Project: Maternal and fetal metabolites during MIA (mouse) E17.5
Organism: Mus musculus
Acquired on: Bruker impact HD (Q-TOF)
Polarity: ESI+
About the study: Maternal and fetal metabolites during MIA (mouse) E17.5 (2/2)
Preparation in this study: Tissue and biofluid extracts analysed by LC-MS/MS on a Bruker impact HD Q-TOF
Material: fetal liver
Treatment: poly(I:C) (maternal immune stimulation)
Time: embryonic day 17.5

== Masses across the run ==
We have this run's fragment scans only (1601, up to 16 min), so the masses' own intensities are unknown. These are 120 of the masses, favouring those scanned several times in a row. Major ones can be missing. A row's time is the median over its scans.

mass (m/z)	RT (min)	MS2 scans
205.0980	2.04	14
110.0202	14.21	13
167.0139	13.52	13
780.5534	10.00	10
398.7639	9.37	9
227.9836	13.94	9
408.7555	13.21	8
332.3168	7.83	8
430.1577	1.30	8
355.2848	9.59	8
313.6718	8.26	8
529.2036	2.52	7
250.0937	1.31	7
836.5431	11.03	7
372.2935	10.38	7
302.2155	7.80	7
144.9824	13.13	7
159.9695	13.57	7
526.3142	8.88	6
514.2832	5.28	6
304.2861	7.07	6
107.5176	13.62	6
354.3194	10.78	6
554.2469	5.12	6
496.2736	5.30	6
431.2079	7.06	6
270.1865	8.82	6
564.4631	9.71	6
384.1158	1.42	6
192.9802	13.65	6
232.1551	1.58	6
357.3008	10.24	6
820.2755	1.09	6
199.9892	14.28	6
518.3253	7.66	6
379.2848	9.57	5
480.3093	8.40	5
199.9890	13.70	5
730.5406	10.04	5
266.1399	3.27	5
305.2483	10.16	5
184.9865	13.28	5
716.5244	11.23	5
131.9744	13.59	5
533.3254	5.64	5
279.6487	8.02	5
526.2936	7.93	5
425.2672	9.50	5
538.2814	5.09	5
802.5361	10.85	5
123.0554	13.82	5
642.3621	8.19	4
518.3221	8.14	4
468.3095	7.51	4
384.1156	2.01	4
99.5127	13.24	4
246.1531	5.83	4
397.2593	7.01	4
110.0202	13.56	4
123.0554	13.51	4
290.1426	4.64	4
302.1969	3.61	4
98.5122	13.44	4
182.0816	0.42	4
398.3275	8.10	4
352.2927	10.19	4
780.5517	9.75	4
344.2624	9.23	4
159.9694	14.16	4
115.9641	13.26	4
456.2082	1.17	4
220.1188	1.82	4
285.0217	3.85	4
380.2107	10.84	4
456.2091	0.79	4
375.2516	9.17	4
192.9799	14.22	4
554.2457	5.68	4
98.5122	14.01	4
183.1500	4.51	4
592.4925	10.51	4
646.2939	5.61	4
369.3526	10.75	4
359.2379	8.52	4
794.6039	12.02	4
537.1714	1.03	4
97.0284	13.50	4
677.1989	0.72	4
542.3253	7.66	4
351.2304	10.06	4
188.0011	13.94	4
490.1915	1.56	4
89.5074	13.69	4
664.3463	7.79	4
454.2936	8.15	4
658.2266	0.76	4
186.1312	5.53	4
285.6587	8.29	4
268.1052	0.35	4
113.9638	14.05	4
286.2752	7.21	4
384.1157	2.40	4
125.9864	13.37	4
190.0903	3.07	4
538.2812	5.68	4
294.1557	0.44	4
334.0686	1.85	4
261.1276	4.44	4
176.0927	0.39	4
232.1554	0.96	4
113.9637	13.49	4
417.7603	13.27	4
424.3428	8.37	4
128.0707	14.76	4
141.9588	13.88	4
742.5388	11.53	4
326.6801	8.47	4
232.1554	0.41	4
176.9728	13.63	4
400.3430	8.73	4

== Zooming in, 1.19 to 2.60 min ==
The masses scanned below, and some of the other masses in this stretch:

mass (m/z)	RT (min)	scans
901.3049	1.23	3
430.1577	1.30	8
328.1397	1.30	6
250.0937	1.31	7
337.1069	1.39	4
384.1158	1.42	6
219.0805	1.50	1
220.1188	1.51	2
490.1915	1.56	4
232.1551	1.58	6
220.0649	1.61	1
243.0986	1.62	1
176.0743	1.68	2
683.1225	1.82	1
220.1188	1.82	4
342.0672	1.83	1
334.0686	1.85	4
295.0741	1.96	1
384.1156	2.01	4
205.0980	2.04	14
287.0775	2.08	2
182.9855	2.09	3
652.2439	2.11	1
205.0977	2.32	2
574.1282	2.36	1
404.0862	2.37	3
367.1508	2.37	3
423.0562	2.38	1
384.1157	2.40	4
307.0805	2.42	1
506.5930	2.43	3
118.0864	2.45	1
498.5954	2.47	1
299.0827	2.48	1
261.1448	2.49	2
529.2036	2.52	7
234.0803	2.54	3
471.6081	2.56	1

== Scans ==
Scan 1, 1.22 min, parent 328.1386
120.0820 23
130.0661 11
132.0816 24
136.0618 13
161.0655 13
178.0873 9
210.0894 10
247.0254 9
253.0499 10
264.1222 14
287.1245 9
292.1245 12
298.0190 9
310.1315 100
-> Tentative composition C15H22NO7+.

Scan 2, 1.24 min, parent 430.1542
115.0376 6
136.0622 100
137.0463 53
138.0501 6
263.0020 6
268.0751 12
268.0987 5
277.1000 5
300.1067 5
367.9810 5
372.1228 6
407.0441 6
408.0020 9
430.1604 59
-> Likely formula C16H23N5O9 ([M+H]+, ion C16H24N5O9+). A better scan would help confirm this. Estimated probability 0.73.
Peak assignments: m/z 430.1604 precursor; m/z 277.1000 C5H17N4O9+; m/z 137.0463 C5H5N4O+; m/z 136.0622 C5H6N5+

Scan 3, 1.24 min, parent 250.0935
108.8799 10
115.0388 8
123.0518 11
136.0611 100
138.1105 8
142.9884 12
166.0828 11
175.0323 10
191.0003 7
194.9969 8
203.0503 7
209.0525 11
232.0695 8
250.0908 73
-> By mass alone: 115.0388 C5H7O3+. Formula candidates: C9H16NO7+ 0.17. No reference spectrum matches.

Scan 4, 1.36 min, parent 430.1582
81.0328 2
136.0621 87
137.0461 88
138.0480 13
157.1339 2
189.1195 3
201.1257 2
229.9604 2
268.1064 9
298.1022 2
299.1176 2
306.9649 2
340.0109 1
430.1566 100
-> Likely formula C16H23N5O9 ([M+H]+, ion C16H24N5O9+). Estimated probability 0.78.
Peak assignments: m/z 430.1566 precursor; m/z 268.1064 C12H16N2O5+•; m/z 137.0461 C5H5N4O+; m/z 136.0621 C5H6N5+
Structure candidates for C16H23N5O9 [M+H]+, most likely first: Nc1ncnc2c1ncn2C1OC(CO)C(OC2OC(CO)C(O)C(O)C2O)C1O, p=0.09; Nc1ncnc2c1ncn2C1OC(COC2OC(CO)C(O)C(O)C2O)C(O)C1O (in silico), p=0.04; not listed, p=0.87

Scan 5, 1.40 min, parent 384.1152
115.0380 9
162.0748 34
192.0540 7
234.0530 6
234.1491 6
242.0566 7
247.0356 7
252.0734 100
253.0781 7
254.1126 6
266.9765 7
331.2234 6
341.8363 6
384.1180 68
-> [M+H]+ of C14H17N5O8, probably S-N6-succinyladenosine, O=C(O)CC(Nc1ncnc2c1ncn2C1OC(CO)C(O)C1O)C(=O)O. Estimated probability 0.79. Likely class: Purine nucleosides.
Peak assignments: m/z 384.1180 precursor; m/z 254.1126 C11H16N3O4+; m/z 252.0734 C9H10N5O4+; m/z 247.0356 C11H7N2O5+; m/z 242.0566 C12H8N3O3+
Structure candidates for C14H17N5O8 [M+H]+, most likely first: S-N6-succinyladenosine, O=C(O)CC(Nc1ncnc2c1ncn2C1OC(CO)C(O)C1O)C(=O)O, p=0.79; not listed, p=0.21

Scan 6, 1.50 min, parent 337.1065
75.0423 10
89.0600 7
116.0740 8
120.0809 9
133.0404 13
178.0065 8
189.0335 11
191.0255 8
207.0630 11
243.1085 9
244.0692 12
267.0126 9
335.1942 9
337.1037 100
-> By mass alone: 120.0809 C8H10N+, 89.0600 C4H9O2+. Often a marker: 120.0809 (phenylalanine immonium), 89.0600 (polyethylene glycol unit); isomers are possible. No formula scored well. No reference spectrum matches.

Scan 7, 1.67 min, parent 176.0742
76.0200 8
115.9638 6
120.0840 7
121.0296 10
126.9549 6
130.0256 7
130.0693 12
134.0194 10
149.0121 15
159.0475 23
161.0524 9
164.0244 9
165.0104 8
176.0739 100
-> Tentative composition C7H14NO2S+.

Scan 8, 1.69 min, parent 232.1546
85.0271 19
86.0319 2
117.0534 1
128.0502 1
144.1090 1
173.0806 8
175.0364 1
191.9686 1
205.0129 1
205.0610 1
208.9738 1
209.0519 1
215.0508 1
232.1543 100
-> The ion is C11H22NO4+.

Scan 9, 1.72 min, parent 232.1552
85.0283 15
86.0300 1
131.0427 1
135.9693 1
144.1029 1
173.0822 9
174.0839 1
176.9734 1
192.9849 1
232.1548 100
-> Lipid CAR 4:0 (C11H21NO4, [M+H]+), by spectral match.
Peak assignments: m/z 232.1548 precursor; m/z 173.0822 C8H13O4+ loss of C3H9N; m/z 144.1029 C7H14NO2+ loss of C4H8O2; m/z 85.0283 C4H5O2+

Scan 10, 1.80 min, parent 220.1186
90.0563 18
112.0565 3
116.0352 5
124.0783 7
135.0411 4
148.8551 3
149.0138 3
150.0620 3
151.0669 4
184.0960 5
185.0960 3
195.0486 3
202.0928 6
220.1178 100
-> The ion is C9H18NO5+.

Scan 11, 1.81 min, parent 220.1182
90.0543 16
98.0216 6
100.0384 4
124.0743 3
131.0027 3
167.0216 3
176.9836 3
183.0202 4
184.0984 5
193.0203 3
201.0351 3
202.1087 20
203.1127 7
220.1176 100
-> Tentatively pantothenic acid, CC(C)(CO)C(O)C(=O)NCCC(=O)O or a related isomer (C9H17NO5, [M+H]+).

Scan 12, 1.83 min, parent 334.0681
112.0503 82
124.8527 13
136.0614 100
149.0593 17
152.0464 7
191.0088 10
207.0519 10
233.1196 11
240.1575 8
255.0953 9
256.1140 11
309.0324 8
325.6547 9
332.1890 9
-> Formula candidates: C14H12N3O7+ 0.28. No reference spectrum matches.

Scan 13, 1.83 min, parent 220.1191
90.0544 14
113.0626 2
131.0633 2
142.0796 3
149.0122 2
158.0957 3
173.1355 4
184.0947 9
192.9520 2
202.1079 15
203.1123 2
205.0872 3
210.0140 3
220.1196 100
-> Likely formula C9H17NO5 ([M+H]+, ion C9H18NO5+).

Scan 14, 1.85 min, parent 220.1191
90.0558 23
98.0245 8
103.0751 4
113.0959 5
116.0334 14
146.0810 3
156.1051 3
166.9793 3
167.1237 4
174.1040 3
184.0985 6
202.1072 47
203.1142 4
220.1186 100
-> C9H17NO5, [M+H]+: pantothenic acid or an isomer (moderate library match). CC(C)(CO)C(O)C(=O)NCCC(=O)O.
Peak assignments: m/z 220.1186 precursor; m/z 202.1072 C9H16NO4+ loss of H2O; m/z 116.0334 C4H6NO3+; m/z 103.0751 C5H11O2+; m/z 98.0245 C4H4NO2+; m/z 90.0558 C3H8NO2+

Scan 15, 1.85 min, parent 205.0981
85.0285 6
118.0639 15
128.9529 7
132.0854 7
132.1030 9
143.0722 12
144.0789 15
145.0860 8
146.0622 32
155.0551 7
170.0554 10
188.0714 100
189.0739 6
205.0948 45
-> [M+H]+ of C11H12N2O2; best candidate, uncertain: Tryptophan, NC(Cc1c[nH]c2ccccc12)C(=O)O. A better scan would help confirm this. Estimated probability 0.67.
Peak assignments: m/z 188.0714 C11H10NO2+ loss of NH3; m/z 143.0722 C10H9N+•; m/z 85.0285 C4H5O2+
Structure candidates for C11H12N2O2 [M+H]+, most likely first: Tryptophan, NC(Cc1c[nH]c2ccccc12)C(=O)O, p=0.67; not listed, p=0.33

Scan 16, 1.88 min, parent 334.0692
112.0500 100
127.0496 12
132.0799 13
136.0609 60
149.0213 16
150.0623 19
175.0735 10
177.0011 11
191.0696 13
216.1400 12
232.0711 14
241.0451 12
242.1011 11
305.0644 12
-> By mass alone: 127.0496 C5H7N2O2+, 112.0500 C4H6N3O+. No formula scored well. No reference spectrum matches.

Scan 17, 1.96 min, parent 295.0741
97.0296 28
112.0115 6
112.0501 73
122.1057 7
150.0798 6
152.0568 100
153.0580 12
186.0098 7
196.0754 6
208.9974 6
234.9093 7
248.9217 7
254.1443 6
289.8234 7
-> By mass alone: 112.0501 C4H6N3O+, 97.0296 C5H5O2+. No formula scored well. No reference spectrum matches.

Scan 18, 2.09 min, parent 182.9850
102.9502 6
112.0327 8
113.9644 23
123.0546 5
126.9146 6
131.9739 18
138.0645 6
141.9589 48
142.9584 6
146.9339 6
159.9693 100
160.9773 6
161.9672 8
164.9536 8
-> Likely inorganic or metal-containing ion. Estimated probability 0.80.

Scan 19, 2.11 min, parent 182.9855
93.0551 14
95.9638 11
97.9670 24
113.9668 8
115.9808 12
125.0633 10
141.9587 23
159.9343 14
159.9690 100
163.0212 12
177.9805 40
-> Likely inorganic or metal-containing ion. Estimated probability 0.80.

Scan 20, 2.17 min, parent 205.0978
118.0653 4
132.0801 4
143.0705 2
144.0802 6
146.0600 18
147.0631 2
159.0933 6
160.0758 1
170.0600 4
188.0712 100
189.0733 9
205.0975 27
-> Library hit: Tryptophan; C11H12N2O2; [M+H]+; NC(Cc1c[nH]c2ccccc12)C(=O)O. The isomer O=C(O)CNCc1c[nH]c2ccccc12 fits about as well.
Peak assignments: m/z 205.0975 precursor; m/z 188.0712 C11H10NO2+ loss of NH3; m/z 170.0600 C11H8NO+ loss of H2O + NH3; m/z 146.0600 C9H8NO+ loss of C2H5NO; m/z 144.0802 C10H10N+ loss of CH3NO2; m/z 132.0801 C9H10N+ loss of C2H3NO2; m/z 118.0653 C8H8N+ loss of C3H5NO2

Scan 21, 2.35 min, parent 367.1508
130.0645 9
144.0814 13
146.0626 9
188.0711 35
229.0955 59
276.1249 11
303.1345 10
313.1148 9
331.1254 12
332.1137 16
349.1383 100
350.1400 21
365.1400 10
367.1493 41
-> Tentative composition C17H23N2O7+. Estimated probability 0.55.
Peak assignments: m/z 367.1493 precursor; m/z 349.1383 C17H21N2O6+ loss of H2O; m/z 332.1137 C17H18NO6+ loss of H2O + NH3; m/z 303.1345 C16H19N2O4+ loss of CH2O2 + H2O; m/z 276.1249 C15H18NO4+ loss of C2H5NO3; m/z 229.0955 C10H15NO5+•; m/z 188.0711 C11H10NO2+; m/z 144.0814 C10H10N+; m/z 130.0645 C9H8N+

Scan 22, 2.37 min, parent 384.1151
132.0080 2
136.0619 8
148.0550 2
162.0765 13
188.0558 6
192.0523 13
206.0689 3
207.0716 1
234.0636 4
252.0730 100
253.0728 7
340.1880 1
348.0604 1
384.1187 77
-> C14H17N5O8, seen as [M+H]+. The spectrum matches S-N6-succinyladenosine, O=C(O)CC(Nc1ncnc2c1ncn2C1OC(CO)C(O)C1O)C(=O)O (MSI level 2).
Peak assignments: m/z 384.1187 precursor; m/z 253.0728 C13H9N4O2+; m/z 252.0730 C9H10N5O4+; m/z 192.0523 C7H6N5O2+; m/z 136.0619 C5H6N5+ protonated adenine

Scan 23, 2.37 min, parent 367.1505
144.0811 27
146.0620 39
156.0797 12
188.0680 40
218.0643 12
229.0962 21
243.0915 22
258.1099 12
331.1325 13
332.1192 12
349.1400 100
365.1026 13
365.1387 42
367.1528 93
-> Tentative composition C17H23N2O7+. Estimated probability 0.55.
Peak assignments: m/z 367.1528 precursor; m/z 349.1400 C17H21N2O6+ loss of H2O; m/z 258.1099 C12H18O6+•; m/z 229.0962 C13H13N2O2+; m/z 144.0811 C10H10N+
Structure candidates for C17H22N2O7 [M+H]+, most likely first: N-(1-Deoxy-1-fructosyl)tryptophan, O=C(O)C(Cc1c[nH]c2ccccc12)NCC1(O)OC(CO)C(O)C1O, p=0.22; O=C(O)C(Cc1c[nH]c2ccccc12)NCC(=O)C(O)C(O)C(O)CO, p=0.11; not listed, p=0.67

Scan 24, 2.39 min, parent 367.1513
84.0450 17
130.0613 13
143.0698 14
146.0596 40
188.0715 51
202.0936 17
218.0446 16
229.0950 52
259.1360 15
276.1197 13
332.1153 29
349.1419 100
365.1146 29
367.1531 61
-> Tentative composition C17H23N2O7+. Estimated probability 0.55.
Peak assignments: m/z 367.1531 precursor; m/z 349.1419 C17H21N2O6+ loss of H2O; m/z 332.1153 C17H18NO6+ loss of H2O + NH3; m/z 229.0950 C10H15NO5+•; m/z 218.0446 C11H8NO4+; m/z 188.0715 C11H10NO2+; m/z 146.0596 C9H8NO+; m/z 143.0698 C7H11O3+; m/z 84.0450 C4H6NO+
Structure candidates for C17H22N2O7 [M+H]+, most likely first: O=C(O)C(Cc1c[nH]c2ccccc12)NCC(=O)C(O)C(O)C(O)CO, p=0.19; N-(1-Deoxy-1-fructosyl)tryptophan, O=C(O)C(Cc1c[nH]c2ccccc12)NCC1(O)OC(CO)C(O)C1O, p=0.10; not listed, p=0.71

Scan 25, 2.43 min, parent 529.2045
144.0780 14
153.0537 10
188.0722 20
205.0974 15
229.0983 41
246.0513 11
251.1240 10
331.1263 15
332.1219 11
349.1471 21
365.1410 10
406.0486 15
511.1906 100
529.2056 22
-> Likely formula C23H32N2O12 ([M+H]+, ion C23H33N2O12+). A better scan would help confirm this. Estimated probability 0.89.
Peak assignments: m/z 529.2056 precursor; m/z 511.1906 C23H31N2O11+ loss of H2O; m/z 349.1471 C10H25N2O11+; m/z 332.1219 C13H20N2O8+•; m/z 331.1263 C14H21NO8+•; m/z 251.1240 C9H19N2O6+; m/z 246.0513 C13H10O5+•; m/z 229.0983 C13H13N2O2+; m/z 205.0974 C11H13N2O2+; m/z 153.0537 C8H9O3+
Structure candidates for C23H32N2O12 [M+H]+, most likely first: NC(Cc1c[nH]c2ccccc12)C(=O)OC1C(OC2(CO)OC(CO)C(O)C2O)OC(CO)C(O)C1O, p=0.10; not listed, p=0.90

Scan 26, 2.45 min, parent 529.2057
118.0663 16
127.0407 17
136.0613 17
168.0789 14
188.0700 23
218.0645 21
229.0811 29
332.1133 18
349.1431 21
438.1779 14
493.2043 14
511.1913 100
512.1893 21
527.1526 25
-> Precursor loses C6H12O6 to 349.1431. By mass alone: 118.0663 C8H8N+. Formula candidates: C23H33N2O12+ 0.09. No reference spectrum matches.

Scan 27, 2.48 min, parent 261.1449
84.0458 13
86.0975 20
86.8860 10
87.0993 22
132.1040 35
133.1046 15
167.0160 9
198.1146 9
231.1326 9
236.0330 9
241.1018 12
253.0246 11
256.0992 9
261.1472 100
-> By mass alone: 86.0975 C5H12N+. Often a marker: 86.0975 (leucine or isoleucine immonium); isomers are possible. No formula scored well. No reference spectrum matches.

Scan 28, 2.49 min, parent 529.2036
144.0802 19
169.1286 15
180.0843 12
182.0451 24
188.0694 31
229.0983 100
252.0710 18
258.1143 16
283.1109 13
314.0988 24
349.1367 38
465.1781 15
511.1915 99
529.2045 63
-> Likely formula C23H32N2O12 ([M+H]+, ion C23H33N2O12+). A better scan would help confirm this. Estimated probability 0.92.
Peak assignments: m/z 529.2045 precursor; m/z 511.1915 C23H31N2O11+ loss of H2O; m/z 314.0988 C14H18O8+•; m/z 283.1109 C21H15O+; m/z 258.1143 C15H16NO3+; m/z 252.0710 C8H14NO8+; m/z 229.0983 C13H13N2O2+; m/z 182.0451 C8H8NO4+; m/z 144.0802 C10H10N+
Structure candidates for C23H32N2O12 [M+H]+, most likely first: NC(Cc1c[nH]c2ccccc12)C(=O)OC1C(OC2(CO)OC(CO)C(O)C2O)OC(CO)C(O)C1O, p=0.11; not listed, p=0.89

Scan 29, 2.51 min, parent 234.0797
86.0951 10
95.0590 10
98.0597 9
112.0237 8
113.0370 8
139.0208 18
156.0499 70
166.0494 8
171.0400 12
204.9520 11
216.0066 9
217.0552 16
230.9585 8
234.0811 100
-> Tentative composition C9H16NO4S+. This spectrum alone may not be enough to confirm it.

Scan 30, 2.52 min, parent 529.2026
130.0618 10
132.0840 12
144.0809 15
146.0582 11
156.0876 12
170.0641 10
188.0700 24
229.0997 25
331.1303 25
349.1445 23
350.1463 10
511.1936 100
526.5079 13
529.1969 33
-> Likely formula C23H32N2O12 ([M+H]+, ion C23H33N2O12+). A better scan would help confirm this. Estimated probability 0.92.
Peak assignments: m/z 511.1936 C23H31N2O11+ loss of H2O; m/z 331.1303 C17H19N2O5+; m/z 188.0700 C11H10NO2+; m/z 144.0809 C10H10N+
Structure candidates for C23H32N2O12 [M+H]+, most likely first: NC(Cc1c[nH]c2ccccc12)C(=O)OC1C(OC2(CO)OC(CO)C(O)C2O)OC(CO)C(O)C1O, p=0.11; not listed, p=0.89

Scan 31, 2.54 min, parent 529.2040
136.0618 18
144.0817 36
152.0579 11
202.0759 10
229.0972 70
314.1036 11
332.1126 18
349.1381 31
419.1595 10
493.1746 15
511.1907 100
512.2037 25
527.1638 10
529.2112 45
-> Likely formula C23H32N2O12 ([M+H]+, ion C23H33N2O12+). A better scan would help confirm this. Estimated probability 0.92.
Peak assignments: m/z 512.2037 C23H32N2O11+•; m/z 511.1907 C23H31N2O11+ loss of H2O; m/z 419.1595 C21H25NO8+•; m/z 349.1381 C17H21N2O6+; m/z 332.1126 C17H18NO6+; m/z 229.0972 C13H13N2O2+; m/z 152.0579 C7H8N2O2+•; m/z 144.0817 C10H10N+
Structure candidates for C23H32N2O12 [M+H]+, most likely first: NC(Cc1c[nH]c2ccccc12)C(=O)OC1C(OC2(CO)OC(CO)C(O)C2O)OC(CO)C(O)C1O, p=0.11; not listed, p=0.89

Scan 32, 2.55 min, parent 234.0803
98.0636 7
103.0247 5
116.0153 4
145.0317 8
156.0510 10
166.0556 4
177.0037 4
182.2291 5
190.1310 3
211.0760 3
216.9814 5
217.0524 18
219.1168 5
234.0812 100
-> Tentative composition C9H16NO4S+. This spectrum alone may not be enough to confirm it.

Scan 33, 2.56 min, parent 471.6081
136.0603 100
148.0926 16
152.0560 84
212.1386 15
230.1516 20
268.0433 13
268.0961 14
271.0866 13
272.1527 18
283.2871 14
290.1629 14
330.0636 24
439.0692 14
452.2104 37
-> No formula scored well. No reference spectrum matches.

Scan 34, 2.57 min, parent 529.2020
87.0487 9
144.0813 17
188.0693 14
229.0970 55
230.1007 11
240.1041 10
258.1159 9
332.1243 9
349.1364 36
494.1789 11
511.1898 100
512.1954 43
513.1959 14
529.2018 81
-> Likely formula C23H32N2O12 ([M+H]+, ion C23H33N2O12+). A better scan would help confirm this. Estimated probability 0.92.
Peak assignments: m/z 529.2018 precursor; m/z 511.1898 C23H31N2O11+ loss of H2O; m/z 229.0970 C13H13N2O2+; m/z 144.0813 C10H10N+
Structure candidates for C23H32N2O12 [M+H]+, most likely first: NC(Cc1c[nH]c2ccccc12)C(=O)OC1C(OC2(CO)OC(CO)C(O)C2O)OC(CO)C(O)C1O, p=0.11; not listed, p=0.89

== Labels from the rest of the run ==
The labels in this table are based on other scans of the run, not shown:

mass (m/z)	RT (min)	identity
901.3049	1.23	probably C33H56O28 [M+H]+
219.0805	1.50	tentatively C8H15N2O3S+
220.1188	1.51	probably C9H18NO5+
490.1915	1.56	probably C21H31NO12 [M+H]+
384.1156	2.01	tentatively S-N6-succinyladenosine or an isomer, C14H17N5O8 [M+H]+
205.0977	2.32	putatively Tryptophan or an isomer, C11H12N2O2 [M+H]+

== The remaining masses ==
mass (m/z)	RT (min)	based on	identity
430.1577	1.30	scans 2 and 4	probably C16H23N5O9 [M+H]+
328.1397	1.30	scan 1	tentatively C15H22NO7+
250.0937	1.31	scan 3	unassigned
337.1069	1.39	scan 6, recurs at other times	unassigned (perhaps background, or a peak's tail)
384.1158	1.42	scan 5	likely S-N6-succinyladenosine, C14H17N5O8 [M+H]+
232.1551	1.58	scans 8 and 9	putatively CAR 4:0, C11H21NO4 [M+H]+
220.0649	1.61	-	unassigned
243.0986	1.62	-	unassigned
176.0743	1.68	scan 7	tentatively C7H14NO2S+
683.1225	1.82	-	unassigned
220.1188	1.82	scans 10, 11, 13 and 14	tentatively pantothenic acid or an isomer, C9H17NO5 [M+H]+
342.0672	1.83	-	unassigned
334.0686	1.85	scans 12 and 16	unassigned
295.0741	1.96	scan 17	unassigned
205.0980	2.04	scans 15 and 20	putatively Tryptophan or an isomer, C11H12N2O2 [M+H]+
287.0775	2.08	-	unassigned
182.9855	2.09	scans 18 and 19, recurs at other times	probably an inorganic or metal-containing ion (perhaps background, or a peak's tail)
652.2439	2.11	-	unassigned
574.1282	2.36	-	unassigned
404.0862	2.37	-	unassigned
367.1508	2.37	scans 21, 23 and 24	tentatively C17H23N2O7+
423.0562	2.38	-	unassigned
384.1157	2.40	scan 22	putatively S-N6-succinyladenosine, C14H17N5O8 [M+H]+
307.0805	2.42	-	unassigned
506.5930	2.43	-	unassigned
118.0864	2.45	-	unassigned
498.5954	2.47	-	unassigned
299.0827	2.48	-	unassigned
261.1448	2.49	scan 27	unassigned
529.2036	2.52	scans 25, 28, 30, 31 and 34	probably C23H32N2O12 [M+H]+
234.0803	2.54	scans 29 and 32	tentatively C9H16NO4S+
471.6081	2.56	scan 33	unassigned